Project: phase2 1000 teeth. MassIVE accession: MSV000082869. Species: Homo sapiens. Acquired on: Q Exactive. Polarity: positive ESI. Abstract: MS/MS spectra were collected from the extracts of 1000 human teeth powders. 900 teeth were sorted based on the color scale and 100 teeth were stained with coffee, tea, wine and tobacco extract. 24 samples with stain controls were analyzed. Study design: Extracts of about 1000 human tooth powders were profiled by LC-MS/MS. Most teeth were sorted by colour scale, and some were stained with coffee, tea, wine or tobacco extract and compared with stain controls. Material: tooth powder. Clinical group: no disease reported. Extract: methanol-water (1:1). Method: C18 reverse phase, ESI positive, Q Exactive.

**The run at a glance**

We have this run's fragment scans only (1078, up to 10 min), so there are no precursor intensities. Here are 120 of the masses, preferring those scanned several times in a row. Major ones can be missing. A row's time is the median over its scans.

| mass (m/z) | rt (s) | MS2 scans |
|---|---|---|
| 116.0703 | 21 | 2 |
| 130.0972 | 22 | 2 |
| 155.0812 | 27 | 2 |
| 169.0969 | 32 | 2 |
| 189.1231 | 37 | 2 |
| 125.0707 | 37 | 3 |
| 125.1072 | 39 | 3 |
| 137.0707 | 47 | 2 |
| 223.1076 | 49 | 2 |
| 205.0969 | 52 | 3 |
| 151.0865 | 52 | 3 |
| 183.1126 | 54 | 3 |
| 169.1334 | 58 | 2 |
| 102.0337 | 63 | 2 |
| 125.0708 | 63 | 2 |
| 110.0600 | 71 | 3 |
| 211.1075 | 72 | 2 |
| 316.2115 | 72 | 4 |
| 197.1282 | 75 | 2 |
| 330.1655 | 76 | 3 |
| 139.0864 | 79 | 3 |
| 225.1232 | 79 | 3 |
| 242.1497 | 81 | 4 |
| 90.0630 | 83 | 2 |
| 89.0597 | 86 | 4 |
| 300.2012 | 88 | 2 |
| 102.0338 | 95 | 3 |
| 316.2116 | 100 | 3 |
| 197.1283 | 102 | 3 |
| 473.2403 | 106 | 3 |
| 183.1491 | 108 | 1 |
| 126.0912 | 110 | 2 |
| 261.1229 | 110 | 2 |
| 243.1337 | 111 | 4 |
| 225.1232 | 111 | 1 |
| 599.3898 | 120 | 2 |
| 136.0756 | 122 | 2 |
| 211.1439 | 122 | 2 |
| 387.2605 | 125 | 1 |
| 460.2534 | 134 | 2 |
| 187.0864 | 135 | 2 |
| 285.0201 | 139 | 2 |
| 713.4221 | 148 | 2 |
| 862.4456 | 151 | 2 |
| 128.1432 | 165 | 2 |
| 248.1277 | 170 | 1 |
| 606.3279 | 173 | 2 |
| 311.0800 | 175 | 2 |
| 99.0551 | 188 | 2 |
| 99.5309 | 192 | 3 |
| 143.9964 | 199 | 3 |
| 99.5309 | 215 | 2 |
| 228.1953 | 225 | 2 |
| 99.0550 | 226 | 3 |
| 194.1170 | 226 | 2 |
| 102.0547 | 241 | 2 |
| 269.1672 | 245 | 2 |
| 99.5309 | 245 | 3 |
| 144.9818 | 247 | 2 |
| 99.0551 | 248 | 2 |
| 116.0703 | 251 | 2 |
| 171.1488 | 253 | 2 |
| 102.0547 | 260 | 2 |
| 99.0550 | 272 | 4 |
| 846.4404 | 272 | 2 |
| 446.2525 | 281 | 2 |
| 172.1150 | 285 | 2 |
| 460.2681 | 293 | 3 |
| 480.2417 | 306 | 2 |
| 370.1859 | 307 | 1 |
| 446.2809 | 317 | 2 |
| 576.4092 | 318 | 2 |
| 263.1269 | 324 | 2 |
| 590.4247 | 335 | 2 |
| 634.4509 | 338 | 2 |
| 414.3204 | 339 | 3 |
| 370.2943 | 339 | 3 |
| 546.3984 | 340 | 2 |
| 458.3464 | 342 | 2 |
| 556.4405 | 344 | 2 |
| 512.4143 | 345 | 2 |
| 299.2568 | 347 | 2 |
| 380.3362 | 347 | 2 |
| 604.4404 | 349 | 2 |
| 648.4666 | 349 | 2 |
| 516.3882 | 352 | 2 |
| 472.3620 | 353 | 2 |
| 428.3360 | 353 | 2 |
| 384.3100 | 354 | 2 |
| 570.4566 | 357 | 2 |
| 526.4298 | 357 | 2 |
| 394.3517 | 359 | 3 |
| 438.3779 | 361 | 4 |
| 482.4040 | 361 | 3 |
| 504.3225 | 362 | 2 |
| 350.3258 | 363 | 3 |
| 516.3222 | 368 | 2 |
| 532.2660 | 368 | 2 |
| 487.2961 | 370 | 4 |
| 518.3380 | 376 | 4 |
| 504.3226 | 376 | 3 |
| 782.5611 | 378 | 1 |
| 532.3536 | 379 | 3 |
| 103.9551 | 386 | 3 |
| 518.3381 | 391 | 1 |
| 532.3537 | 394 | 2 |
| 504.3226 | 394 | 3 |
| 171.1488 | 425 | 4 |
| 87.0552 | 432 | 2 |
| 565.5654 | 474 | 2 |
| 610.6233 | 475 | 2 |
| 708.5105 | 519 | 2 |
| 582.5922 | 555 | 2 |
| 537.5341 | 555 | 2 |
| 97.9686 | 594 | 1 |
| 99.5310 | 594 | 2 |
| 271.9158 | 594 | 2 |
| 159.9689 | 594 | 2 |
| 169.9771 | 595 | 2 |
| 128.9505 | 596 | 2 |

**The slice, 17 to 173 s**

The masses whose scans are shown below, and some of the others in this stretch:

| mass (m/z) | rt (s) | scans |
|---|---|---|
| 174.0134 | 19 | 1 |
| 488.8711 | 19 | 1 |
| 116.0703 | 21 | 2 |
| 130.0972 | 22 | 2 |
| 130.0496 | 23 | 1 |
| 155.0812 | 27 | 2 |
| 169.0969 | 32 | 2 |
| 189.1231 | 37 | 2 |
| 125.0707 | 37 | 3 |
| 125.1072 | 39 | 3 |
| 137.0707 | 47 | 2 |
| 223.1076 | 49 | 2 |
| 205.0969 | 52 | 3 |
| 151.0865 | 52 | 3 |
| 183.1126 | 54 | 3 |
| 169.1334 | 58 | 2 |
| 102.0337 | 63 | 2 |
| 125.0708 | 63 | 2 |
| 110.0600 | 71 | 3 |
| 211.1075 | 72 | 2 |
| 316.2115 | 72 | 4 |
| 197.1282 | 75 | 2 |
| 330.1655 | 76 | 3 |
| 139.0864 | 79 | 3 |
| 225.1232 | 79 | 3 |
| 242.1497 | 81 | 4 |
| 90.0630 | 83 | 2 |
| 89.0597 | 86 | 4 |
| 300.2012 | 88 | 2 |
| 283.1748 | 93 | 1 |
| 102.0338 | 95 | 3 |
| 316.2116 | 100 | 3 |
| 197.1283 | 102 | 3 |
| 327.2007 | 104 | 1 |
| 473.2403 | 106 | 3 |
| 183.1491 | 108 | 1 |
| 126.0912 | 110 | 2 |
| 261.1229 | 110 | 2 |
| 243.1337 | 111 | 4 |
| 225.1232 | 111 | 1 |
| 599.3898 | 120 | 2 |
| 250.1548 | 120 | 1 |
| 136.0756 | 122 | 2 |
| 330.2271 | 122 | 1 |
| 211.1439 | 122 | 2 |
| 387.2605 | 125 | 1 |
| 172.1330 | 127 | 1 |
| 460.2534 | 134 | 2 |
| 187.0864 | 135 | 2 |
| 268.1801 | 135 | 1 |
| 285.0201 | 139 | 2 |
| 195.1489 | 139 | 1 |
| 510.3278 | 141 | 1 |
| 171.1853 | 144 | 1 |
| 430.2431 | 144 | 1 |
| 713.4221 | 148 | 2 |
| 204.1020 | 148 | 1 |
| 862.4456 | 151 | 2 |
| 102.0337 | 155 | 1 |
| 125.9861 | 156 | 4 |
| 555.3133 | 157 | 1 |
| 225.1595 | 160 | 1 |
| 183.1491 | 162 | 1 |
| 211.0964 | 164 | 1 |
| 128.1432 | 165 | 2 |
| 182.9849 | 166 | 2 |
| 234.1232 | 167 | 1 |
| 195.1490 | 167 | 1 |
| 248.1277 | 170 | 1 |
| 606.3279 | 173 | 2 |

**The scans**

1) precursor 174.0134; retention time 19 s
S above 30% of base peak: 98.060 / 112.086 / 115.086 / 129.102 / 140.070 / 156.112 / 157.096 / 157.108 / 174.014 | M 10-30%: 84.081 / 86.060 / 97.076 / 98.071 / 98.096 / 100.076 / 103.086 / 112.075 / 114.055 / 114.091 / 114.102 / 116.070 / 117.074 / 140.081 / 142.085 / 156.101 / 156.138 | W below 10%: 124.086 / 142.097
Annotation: Unknown.

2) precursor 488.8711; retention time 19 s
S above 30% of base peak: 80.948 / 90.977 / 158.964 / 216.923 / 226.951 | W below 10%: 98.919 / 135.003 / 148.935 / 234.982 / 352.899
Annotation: Reads as inorganic or metal-containing ion. (p = 0.80)

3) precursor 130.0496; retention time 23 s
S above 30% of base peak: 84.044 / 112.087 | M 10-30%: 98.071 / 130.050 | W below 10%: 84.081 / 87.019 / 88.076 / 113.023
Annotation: [M+H]+ of C5H7NO3, probably Pyroglutamic acid, O=C1CCC(C(=O)O)N1. (p = 0.76). Likely class: Carboxylic acids and derivatives.
Peak formulas, by exact mass: 130.050 C5H8NO3+ (precursor); 84.044 C4H6NO+ (loss of CH2O2)
Possible structures (probability): 76% Pyroglutamic acid, O=C1CCC(C(=O)O)N1 as [M+H]+; 5% glutamic acid, NC(CCC(=O)O)C(=O)O as [M+H-H2O]+; 19% none of these

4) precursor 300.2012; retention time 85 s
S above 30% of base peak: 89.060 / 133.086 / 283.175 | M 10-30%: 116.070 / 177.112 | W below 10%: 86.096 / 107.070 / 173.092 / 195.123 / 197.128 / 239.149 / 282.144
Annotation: Best structure, with high confidence: Hexaethylene glycol, OCCOCCOCCOCCOCCOCCO (C12H26O7, [M+NH4]+). (p = 0.93). Likely class: Organooxygen compounds.
Peak formulas, by exact mass: 283.175 C12H27O7+ (loss of NH3); 133.086 C6H13O3+ from *CCOCCOCCO; 89.060 C4H9O2+ from *CCOCCO
Possible structures for C12H26O7 [M+NH4]+ (probability): 93% Hexaethylene glycol, OCCOCCOCCOCCOCCOCCO; 7% none of these

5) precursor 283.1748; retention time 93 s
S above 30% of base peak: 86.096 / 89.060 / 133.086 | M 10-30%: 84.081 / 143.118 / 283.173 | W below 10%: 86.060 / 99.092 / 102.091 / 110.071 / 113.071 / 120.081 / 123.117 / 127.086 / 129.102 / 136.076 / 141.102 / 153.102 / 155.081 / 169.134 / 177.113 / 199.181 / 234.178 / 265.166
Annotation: Elutes with scan 4, and the two masses fit one molecule, C12H26O7, as [M+NH4]+ there and [M+H]+ here. From this scan alone: Formula candidates: C13H23N4O3+ 0.60. If right, neutral C13H22N4O3, [M+H]+. Assuming C13H23N4O3+: fragment formulas: 143.118 C7H15N2O+, 129.102 C6H13N2O+, 127.086 C6H11N2O+, 113.071 C5H9N2O+, 102.091 C5H12NO+, 86.096 C5H12N+, 86.060 C4H8NO+, 84.081 C5H10N+.

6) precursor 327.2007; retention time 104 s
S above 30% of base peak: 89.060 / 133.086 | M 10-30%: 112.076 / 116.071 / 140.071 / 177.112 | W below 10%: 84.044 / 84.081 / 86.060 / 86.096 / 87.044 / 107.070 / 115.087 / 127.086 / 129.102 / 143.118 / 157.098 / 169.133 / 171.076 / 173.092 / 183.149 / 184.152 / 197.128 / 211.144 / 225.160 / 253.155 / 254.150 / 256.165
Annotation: Best structure, with high confidence: heptaethylene glycol, OCCOCCOCCOCCOCCOCCOCCO (C14H30O8, [M+H]+). (p = 1.00).
Peak formulas, by exact mass: 177.112 C8H17O4+ from *CCOCCOCCOCCO; 133.086 C6H13O3+ from *CCOCCOCCO; 89.060 C4H9O2+ from *CCOCCO
Possible structures for C14H30O8 [M+H]+ (probability): 100% heptaethylene glycol, OCCOCCOCCOCCOCCOCCOCCO; 0% none of these

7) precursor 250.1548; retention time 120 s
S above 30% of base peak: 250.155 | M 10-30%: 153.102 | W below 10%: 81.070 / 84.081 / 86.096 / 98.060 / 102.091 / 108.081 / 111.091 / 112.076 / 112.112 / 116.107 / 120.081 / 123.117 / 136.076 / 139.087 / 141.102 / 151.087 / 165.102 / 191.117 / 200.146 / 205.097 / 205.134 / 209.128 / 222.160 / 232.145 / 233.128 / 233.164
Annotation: Ion C13H20N3O2+, likely [M+H]+ of C13H19N3O2; structure open. (p = 0.93).
Peak formulas, by exact mass: 250.155 C13H20N3O2+ (precursor); 233.128 C13H17N2O2+ (loss of NH3); 232.145 C13H18N3O+ (loss of H2O); 222.160 C12H20N3O+ (loss of CO); 209.128 C11H17N2O2+ (loss of C2H3N); 205.134 C12H17N2O+ (loss of CH3NO); 205.097 C11H13N2O2+ (loss of C2H7N); 191.117 C11H15N2O+ (loss of C2H5NO); 165.102 C9H13N2O+ (loss of C4H7NO); 153.102 C8H13N2O+ (loss of C5H7NO); 151.087 C8H11N2O+ (loss of C5H9NO); 141.102 C7H13N2O+; 139.087 C7H11N2O+; 136.076 C8H10NO+; 123.117 C9H15+; 120.081 C8H10N+; 116.107 C6H14NO+; 112.112 C7H14N+; 112.076 C6H10NO+; 111.091 C6H11N2+; 108.081 C7H10N+; 102.091 C5H12NO+; 98.060 C5H8NO+; 86.096 C5H12N+; 84.081 C5H10N+; 81.070 C6H9+

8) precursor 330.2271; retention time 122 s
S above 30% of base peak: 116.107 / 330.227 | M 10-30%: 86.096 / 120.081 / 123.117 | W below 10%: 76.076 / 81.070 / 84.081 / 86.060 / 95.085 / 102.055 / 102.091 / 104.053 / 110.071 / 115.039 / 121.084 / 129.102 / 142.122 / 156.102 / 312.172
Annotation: Ion C17H32NO5+, likely [M+H]+ of C17H31NO5; structure open. (p = 0.86).
Peak formulas, by exact mass: 330.227 C17H32NO5+ (precursor); 123.117 C9H15+; 120.081 C8H10N+; 116.107 C6H14NO+; 115.039 C5H7O3+; 102.091 C5H12NO+; 86.096 C5H12N+; 86.060 C4H8NO+; 84.081 C5H10N+; 81.070 C6H9+; 76.076 C3H10NO+

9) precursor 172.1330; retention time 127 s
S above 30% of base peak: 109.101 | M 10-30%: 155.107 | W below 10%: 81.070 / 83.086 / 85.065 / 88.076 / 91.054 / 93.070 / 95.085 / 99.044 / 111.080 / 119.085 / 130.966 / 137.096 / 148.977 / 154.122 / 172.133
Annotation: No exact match. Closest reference: FA 9:2 ([M+H]+ 155.1067), shifted by +17.0265 (+H3N). (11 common, 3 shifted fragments) That gives C9H18NO2+. The link is tentative.
Peak formulas, by exact mass: 172.133 C9H18NO2+ (precursor); 155.107 C9H15O2+ (loss of NH3); 154.122 C9H16NO+ (loss of H2O); 137.096 C9H13O+ (loss of H2O + NH3); 119.085 C9H11+ (loss of 2 H2O + NH3); 111.080 C7H11O+ (loss of C2H7NO); 109.101 C8H13+ (loss of CH5NO2); 99.044 C5H7O2+ (loss of C4H11N); 95.085 C7H11+ (loss of C2H7NO2); 93.070 C7H9+; 91.054 C7H7+; 88.076 C4H10NO+ (loss of C5H8O); 85.065 C5H9O+ (loss of C4H9NO); 83.086 C6H11+ (loss of C3H7NO2); 81.070 C6H9+ (loss of C3H9NO2)

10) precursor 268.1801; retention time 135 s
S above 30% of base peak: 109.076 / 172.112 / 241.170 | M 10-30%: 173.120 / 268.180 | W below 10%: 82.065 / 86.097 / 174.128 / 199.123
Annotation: The ion is C17H22N3+. (p = 0.99).
Peak formulas, by exact mass: 268.180 C17H22N3+ (precursor); 241.170 C16H21N2+ (loss of HCN); 173.120 C12H15N+•; 172.112 C12H14N+ (loss of C5H8N2); 109.076 C6H9N2+

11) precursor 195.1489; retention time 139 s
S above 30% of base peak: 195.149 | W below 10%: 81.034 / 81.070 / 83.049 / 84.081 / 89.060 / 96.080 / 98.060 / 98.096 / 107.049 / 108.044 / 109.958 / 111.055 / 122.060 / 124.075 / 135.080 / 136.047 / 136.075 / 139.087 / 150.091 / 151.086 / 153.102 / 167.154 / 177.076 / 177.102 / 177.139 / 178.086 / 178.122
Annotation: The ion is C11H19N2O+. (p = 0.95).
Peak formulas, by exact mass: 195.149 C11H19N2O+ (precursor); 178.122 C11H16NO+ (loss of NH3); 177.139 C11H17N2+ (loss of H2O); 167.154 C10H19N2+ (loss of CO); 153.102 C8H13N2O+ (loss of C3H6); 151.086 C8H11N2O+ (loss of C3H8); 150.091 C9H12NO+ (loss of C2H7N); 139.087 C7H11N2O+ (loss of C4H8); 136.075 C8H10NO+ (loss of C3H9N); 135.080 C9H11O+ (loss of C2H8N2); 124.075 C7H10NO+ (loss of C4H9N); 122.060 C7H8NO+ (loss of C4H11N); 111.055 C5H7N2O+ (loss of C6H12); 108.044 C6H6NO+ (loss of C5H13N); 107.049 C7H7O+ (loss of C4H12N2); 98.096 C6H12N+ (loss of C5H7NO); 98.060 C5H8NO+ (loss of C6H11N); 96.080 C6H10N+ (loss of C5H9NO); 84.081 C5H10N+; 83.049 C5H7O+; 81.070 C6H9+; 81.034 C5H5O+

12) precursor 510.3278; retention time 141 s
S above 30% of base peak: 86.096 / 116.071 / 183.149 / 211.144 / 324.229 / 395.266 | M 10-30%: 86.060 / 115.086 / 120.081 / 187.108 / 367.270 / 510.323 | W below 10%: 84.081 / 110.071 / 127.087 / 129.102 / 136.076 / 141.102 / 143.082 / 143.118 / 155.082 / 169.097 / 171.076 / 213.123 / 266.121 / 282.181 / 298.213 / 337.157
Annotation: Ion C25H44N5O6+, likely [M+H]+ of C25H43N5O6; structure open. (p = 0.99). Likely class: Polypeptides.
Peak formulas, by exact mass: 510.323 C25H44N5O6+ (precursor); 395.266 C20H35N4O4+; 367.270 C19H35N4O3+; 324.229 C17H30N3O3+; 282.181 C14H24N3O3+; 213.123 C10H17N2O3+; 211.144 C11H19N2O2+; 187.108 C8H15N2O3+; 183.149 C10H19N2O+; 169.097 C8H13N2O2+; 143.118 C7H15N2O+; 136.076 C8H10NO+; 129.102 C6H13N2O+; 127.087 C6H11N2O+; 120.081 C8H10N+; 116.071 C5H10NO2+; 115.086 C5H11N2O+; 110.071 C5H8N3+; 86.096 C5H12N+; 86.060 C4H8NO+; 84.081 C5H10N+

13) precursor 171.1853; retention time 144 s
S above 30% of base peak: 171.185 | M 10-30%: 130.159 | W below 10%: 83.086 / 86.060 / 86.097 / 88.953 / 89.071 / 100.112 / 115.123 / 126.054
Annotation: Best ion formula, uncertain: C10H23N2+. (p = 0.78).
Peak formulas, by exact mass: 171.185 C10H23N2+ (precursor); 130.159 C8H20N+ (loss of C2H3N); 115.123 C6H15N2+ (loss of C4H8); 100.112 C6H14N+ (loss of C4H9N); 86.097 C5H12N+ (loss of C5H11N); 83.086 C6H11+ (loss of C4H12N2)

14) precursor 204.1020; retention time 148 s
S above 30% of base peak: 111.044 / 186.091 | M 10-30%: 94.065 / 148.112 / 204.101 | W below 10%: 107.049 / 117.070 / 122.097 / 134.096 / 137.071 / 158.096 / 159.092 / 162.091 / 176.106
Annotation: Ion C12H14NO2+, likely [M+H]+ of C12H13NO2; structure open. (p = 0.85).
Peak formulas, by exact mass: 204.101 C12H14NO2+ (precursor); 186.091 C12H12NO+ (loss of H2O); 158.096 C11H12N+ (loss of CH2O2); 148.112 C10H14N+ (loss of C2O2); 134.096 C9H12N+ (loss of C3H2O2); 111.044 C6H7O2+ (loss of C6H7N); 94.065 C6H8N+

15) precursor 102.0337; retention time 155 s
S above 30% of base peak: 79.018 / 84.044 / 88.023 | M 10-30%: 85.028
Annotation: No confident match or formula.

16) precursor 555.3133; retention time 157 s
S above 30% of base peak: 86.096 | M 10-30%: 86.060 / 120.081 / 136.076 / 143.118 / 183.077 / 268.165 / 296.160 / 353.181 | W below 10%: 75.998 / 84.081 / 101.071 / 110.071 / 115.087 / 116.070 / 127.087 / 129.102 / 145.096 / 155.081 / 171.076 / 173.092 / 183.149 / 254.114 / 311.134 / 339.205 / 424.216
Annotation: Best ion formula, uncertain: C25H43N6O8+. This scan alone may not settle the call. (p = 0.71).
Peak formulas, by exact mass: 353.181 C16H25N4O5+; 311.134 C13H19N4O5+; 296.160 C14H22N3O4+; 268.165 C13H22N3O3+; 254.114 C11H16N3O4+; 183.149 C10H19N2O+; 183.077 C8H11N2O3+; 173.092 C7H13N2O3+; 171.076 C7H11N2O3+; 155.081 C7H11N2O2+; 143.118 C7H15N2O+; 136.076 C8H10NO+; 129.102 C6H13N2O+; 120.081 C8H10N+; 116.070 C5H10NO2+; 115.087 C5H11N2O+; 110.071 C5H8N3+; 86.096 C5H12N+; 86.060 C4H8NO+; 84.081 C5H10N+

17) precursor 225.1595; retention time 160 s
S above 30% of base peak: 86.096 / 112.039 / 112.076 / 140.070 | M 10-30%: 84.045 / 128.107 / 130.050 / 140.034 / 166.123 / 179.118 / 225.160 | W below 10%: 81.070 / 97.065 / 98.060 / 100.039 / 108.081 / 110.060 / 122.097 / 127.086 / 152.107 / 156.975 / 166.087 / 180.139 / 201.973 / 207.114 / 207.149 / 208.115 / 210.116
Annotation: The ion is C12H21N2O2+. (p = 0.99).
Peak formulas, by exact mass: 225.160 C12H21N2O2+ (precursor); 207.149 C12H19N2O+ (loss of H2O); 180.139 C11H18NO+ (loss of CH3NO); 179.118 C10H15N2O+ (loss of C2H6O); 166.123 C10H16NO+ (loss of C2H5NO); 166.087 C9H12NO2+ (loss of C3H9N); 140.070 C7H10NO2+ (loss of C5H11N); 128.107 C7H14NO+ (loss of C5H7NO); 112.076 C6H10NO+; 112.039 C5H6NO2+; 100.039 C4H6NO2+; 98.060 C5H8NO+; 86.096 C5H12N+; 84.045 C4H6NO+

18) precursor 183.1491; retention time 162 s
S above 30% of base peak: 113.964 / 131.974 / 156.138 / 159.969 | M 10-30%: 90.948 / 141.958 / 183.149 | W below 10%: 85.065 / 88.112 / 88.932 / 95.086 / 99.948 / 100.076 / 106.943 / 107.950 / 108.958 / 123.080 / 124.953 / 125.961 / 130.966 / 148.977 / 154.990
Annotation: The ion is C10H19N2O+. This scan alone may not settle the call. Much of the strong signal is not assigned to this ion.

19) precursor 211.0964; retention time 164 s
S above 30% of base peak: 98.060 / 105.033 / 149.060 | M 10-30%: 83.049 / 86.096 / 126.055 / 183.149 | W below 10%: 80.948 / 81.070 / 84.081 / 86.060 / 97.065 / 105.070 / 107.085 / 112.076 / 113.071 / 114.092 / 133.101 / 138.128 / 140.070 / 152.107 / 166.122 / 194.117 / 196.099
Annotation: By mass alone: 107.085 C8H11+, 86.060 C4H8NO+, 83.049 C5H7O+.

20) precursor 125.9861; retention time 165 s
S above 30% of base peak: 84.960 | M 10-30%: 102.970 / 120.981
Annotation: Probably not a sample metabolite as such: calcium adduct ion, CaC3H4NO2+. (p = 0.65)

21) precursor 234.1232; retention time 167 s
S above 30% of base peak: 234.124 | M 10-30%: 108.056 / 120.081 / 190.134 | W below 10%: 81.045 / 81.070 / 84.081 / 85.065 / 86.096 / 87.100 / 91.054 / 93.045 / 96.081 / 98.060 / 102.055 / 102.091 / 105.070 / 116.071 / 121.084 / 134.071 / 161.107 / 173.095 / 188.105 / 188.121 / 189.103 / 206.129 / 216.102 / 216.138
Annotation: The ion is C12H16N3O2+. (p = 0.98).
Peak formulas, by exact mass: 234.124 C12H16N3O2+ (precursor); 206.129 C11H16N3O+ (loss of CO); 190.134 C11H16N3+ (loss of CO2); 189.103 C11H13N2O+ (loss of CH3NO); 134.071 C7H8N3+; 120.081 C8H10N+; 108.056 C5H6N3+; 105.070 C8H9+; 102.055 C4H8NO2+; 98.060 C5H8NO+; 96.081 C6H10N+; 93.045 C5H5N2+; 91.054 C7H7+; 86.096 C5H12N+; 84.081 C5H10N+; 81.070 C6H9+; 81.045 C4H5N2+

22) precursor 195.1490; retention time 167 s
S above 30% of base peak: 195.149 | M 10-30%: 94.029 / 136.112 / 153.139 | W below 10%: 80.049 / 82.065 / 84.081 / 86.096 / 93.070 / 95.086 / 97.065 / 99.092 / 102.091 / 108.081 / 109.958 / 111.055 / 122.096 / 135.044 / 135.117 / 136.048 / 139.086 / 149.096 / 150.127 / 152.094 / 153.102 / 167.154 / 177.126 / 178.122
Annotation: Best ion formula, uncertain: C11H19N2O+. (p = 0.88).
Peak formulas, by exact mass: 195.149 C11H19N2O+ (precursor); 178.122 C11H16NO+ (loss of NH3); 167.154 C10H19N2+ (loss of CO); 153.139 C9H17N2+ (loss of C2H2O); 153.102 C8H13N2O+ (loss of C3H6); 152.094 C8H12N2O+•; 150.127 C10H16N+ (loss of CH3NO); 149.096 C10H13O+ (loss of CH6N2); 139.086 C7H11N2O+ (loss of C4H8); 136.112 C9H14N+ (loss of C2H5NO); 135.117 C10H15+ (loss of CH4N2O); 122.096 C8H12N+ (loss of C3H7NO); 111.055 C5H7N2O+ (loss of C6H12); 108.081 C7H10N+ (loss of C4H9NO); 102.091 C5H12NO+ (loss of C6H7N); 99.092 C5H11N2+ (loss of C6H8O); 97.065 C6H9O+ (loss of C5H10N2); 95.086 C7H11+; 94.029 C5H4NO+; 93.070 C7H9+; 86.096 C5H12N+; 84.081 C5H10N+; 82.065 C5H8N+; 80.049 C5H6N+

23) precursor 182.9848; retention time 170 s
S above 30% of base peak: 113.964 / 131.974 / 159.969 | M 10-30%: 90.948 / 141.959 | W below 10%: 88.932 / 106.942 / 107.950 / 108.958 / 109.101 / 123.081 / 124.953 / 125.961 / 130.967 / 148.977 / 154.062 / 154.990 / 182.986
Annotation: Reads as inorganic or metal-containing ion. (p = 0.80)

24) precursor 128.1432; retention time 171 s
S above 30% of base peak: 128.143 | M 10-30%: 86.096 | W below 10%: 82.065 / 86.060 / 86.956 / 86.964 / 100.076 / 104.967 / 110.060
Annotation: Ion C8H18N+, likely [M+H]+ of C8H17N; structure open. (p = 0.74).
Peak formulas, by exact mass: 128.143 C8H18N+ (precursor); 86.096 C5H12N+ (loss of C3H6)

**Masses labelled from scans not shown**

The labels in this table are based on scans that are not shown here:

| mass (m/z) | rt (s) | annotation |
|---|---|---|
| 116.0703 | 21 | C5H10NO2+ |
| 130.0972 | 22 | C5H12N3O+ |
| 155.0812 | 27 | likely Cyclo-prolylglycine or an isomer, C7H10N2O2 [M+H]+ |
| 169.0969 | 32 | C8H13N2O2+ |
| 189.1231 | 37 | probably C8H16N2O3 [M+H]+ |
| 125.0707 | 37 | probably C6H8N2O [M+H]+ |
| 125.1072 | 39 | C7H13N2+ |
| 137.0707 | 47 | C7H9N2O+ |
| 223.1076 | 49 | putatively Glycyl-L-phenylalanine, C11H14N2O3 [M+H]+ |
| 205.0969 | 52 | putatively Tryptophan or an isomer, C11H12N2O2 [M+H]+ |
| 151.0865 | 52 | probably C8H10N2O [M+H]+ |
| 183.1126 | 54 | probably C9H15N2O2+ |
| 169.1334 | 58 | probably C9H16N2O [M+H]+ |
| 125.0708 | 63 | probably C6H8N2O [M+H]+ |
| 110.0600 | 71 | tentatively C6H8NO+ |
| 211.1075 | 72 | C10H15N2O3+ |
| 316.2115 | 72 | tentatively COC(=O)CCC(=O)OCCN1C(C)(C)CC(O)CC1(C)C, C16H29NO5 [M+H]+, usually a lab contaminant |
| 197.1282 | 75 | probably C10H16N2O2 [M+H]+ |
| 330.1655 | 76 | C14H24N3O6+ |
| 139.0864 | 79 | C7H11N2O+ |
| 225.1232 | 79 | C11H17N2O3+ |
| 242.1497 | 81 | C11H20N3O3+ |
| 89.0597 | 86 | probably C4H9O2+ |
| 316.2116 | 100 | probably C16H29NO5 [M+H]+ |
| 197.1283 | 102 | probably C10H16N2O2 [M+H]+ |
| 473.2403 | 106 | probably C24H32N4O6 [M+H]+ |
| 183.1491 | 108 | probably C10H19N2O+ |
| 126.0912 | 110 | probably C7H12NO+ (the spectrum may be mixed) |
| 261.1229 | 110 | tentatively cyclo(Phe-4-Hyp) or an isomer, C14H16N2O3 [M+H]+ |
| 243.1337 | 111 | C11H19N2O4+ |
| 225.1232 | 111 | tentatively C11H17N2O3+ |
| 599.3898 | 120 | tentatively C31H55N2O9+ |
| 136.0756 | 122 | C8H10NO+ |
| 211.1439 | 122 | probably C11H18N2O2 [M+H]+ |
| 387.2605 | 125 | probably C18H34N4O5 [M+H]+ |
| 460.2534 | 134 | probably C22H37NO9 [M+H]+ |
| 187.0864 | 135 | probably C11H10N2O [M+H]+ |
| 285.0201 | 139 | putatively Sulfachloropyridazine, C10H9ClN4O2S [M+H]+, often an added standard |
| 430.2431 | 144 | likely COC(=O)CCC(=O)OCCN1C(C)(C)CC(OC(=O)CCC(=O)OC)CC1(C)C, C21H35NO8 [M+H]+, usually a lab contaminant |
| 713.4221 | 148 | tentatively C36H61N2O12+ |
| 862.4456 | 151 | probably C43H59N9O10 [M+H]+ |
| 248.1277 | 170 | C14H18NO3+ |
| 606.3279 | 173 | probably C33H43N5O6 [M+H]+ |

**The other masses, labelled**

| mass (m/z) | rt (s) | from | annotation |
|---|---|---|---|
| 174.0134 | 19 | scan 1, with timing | probably [M+2Na-H]+ of the molecule that gives 130.0496 (likely Pyroglutamic acid) |
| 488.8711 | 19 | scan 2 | probably an inorganic or metal-containing ion |
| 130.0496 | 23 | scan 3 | likely Pyroglutamic acid, C5H7NO3 [M+H]+ |
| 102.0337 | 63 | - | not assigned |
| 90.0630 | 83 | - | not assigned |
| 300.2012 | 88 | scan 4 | Hexaethylene glycol, C12H26O7 [M+NH4]+, usually a lab contaminant |
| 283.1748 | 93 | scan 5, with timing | probably [M+H]+ of the molecule that gives 300.2012 (Hexaethylene glycol), usually a lab contaminant |
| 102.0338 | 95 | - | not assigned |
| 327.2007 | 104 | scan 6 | heptaethylene glycol, C14H30O8 [M+H]+, usually a lab contaminant |
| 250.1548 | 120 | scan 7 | probably C13H19N3O2 [M+H]+ |
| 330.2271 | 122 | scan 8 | probably C17H31NO5 [M+H]+ |
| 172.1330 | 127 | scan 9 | C9H18NO2+ |
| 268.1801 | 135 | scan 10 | C17H22N3+ |
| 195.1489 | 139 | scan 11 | C11H19N2O+ |
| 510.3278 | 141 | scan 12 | probably C25H43N5O6 [M+H]+ |
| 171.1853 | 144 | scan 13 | tentatively C10H23N2+ |
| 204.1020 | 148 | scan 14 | probably C12H13NO2 [M+H]+ |
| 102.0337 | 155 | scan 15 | not assigned |
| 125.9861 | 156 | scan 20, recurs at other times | probably a calcium adduct ion (perhaps background, or a peak's tail) |
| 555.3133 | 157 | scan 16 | tentatively C25H43N6O8+ |
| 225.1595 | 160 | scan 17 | C12H21N2O2+ |
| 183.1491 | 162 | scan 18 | probably C10H19N2O+ (the spectrum may be mixed) |
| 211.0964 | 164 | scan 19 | not assigned |
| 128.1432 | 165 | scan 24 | probably C8H17N [M+H]+ |
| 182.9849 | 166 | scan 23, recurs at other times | probably an inorganic or metal-containing ion (perhaps background, or a peak's tail) |
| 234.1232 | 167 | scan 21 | C12H16N3O2+ |
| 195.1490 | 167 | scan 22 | tentatively C11H19N2O+ |

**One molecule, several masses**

- At 23 s, 2 masses probably come from one molecule, likely Pyroglutamic acid (C5H7NO3): 130.0496 [M+H]+ and 174.0134 [M+2Na-H]+.
- At 88 s, 2 masses probably come from one molecule, Hexaethylene glycol (C12H26O7), usually a lab contaminant: 300.2012 [M+NH4]+ and 283.1748 [M+H]+.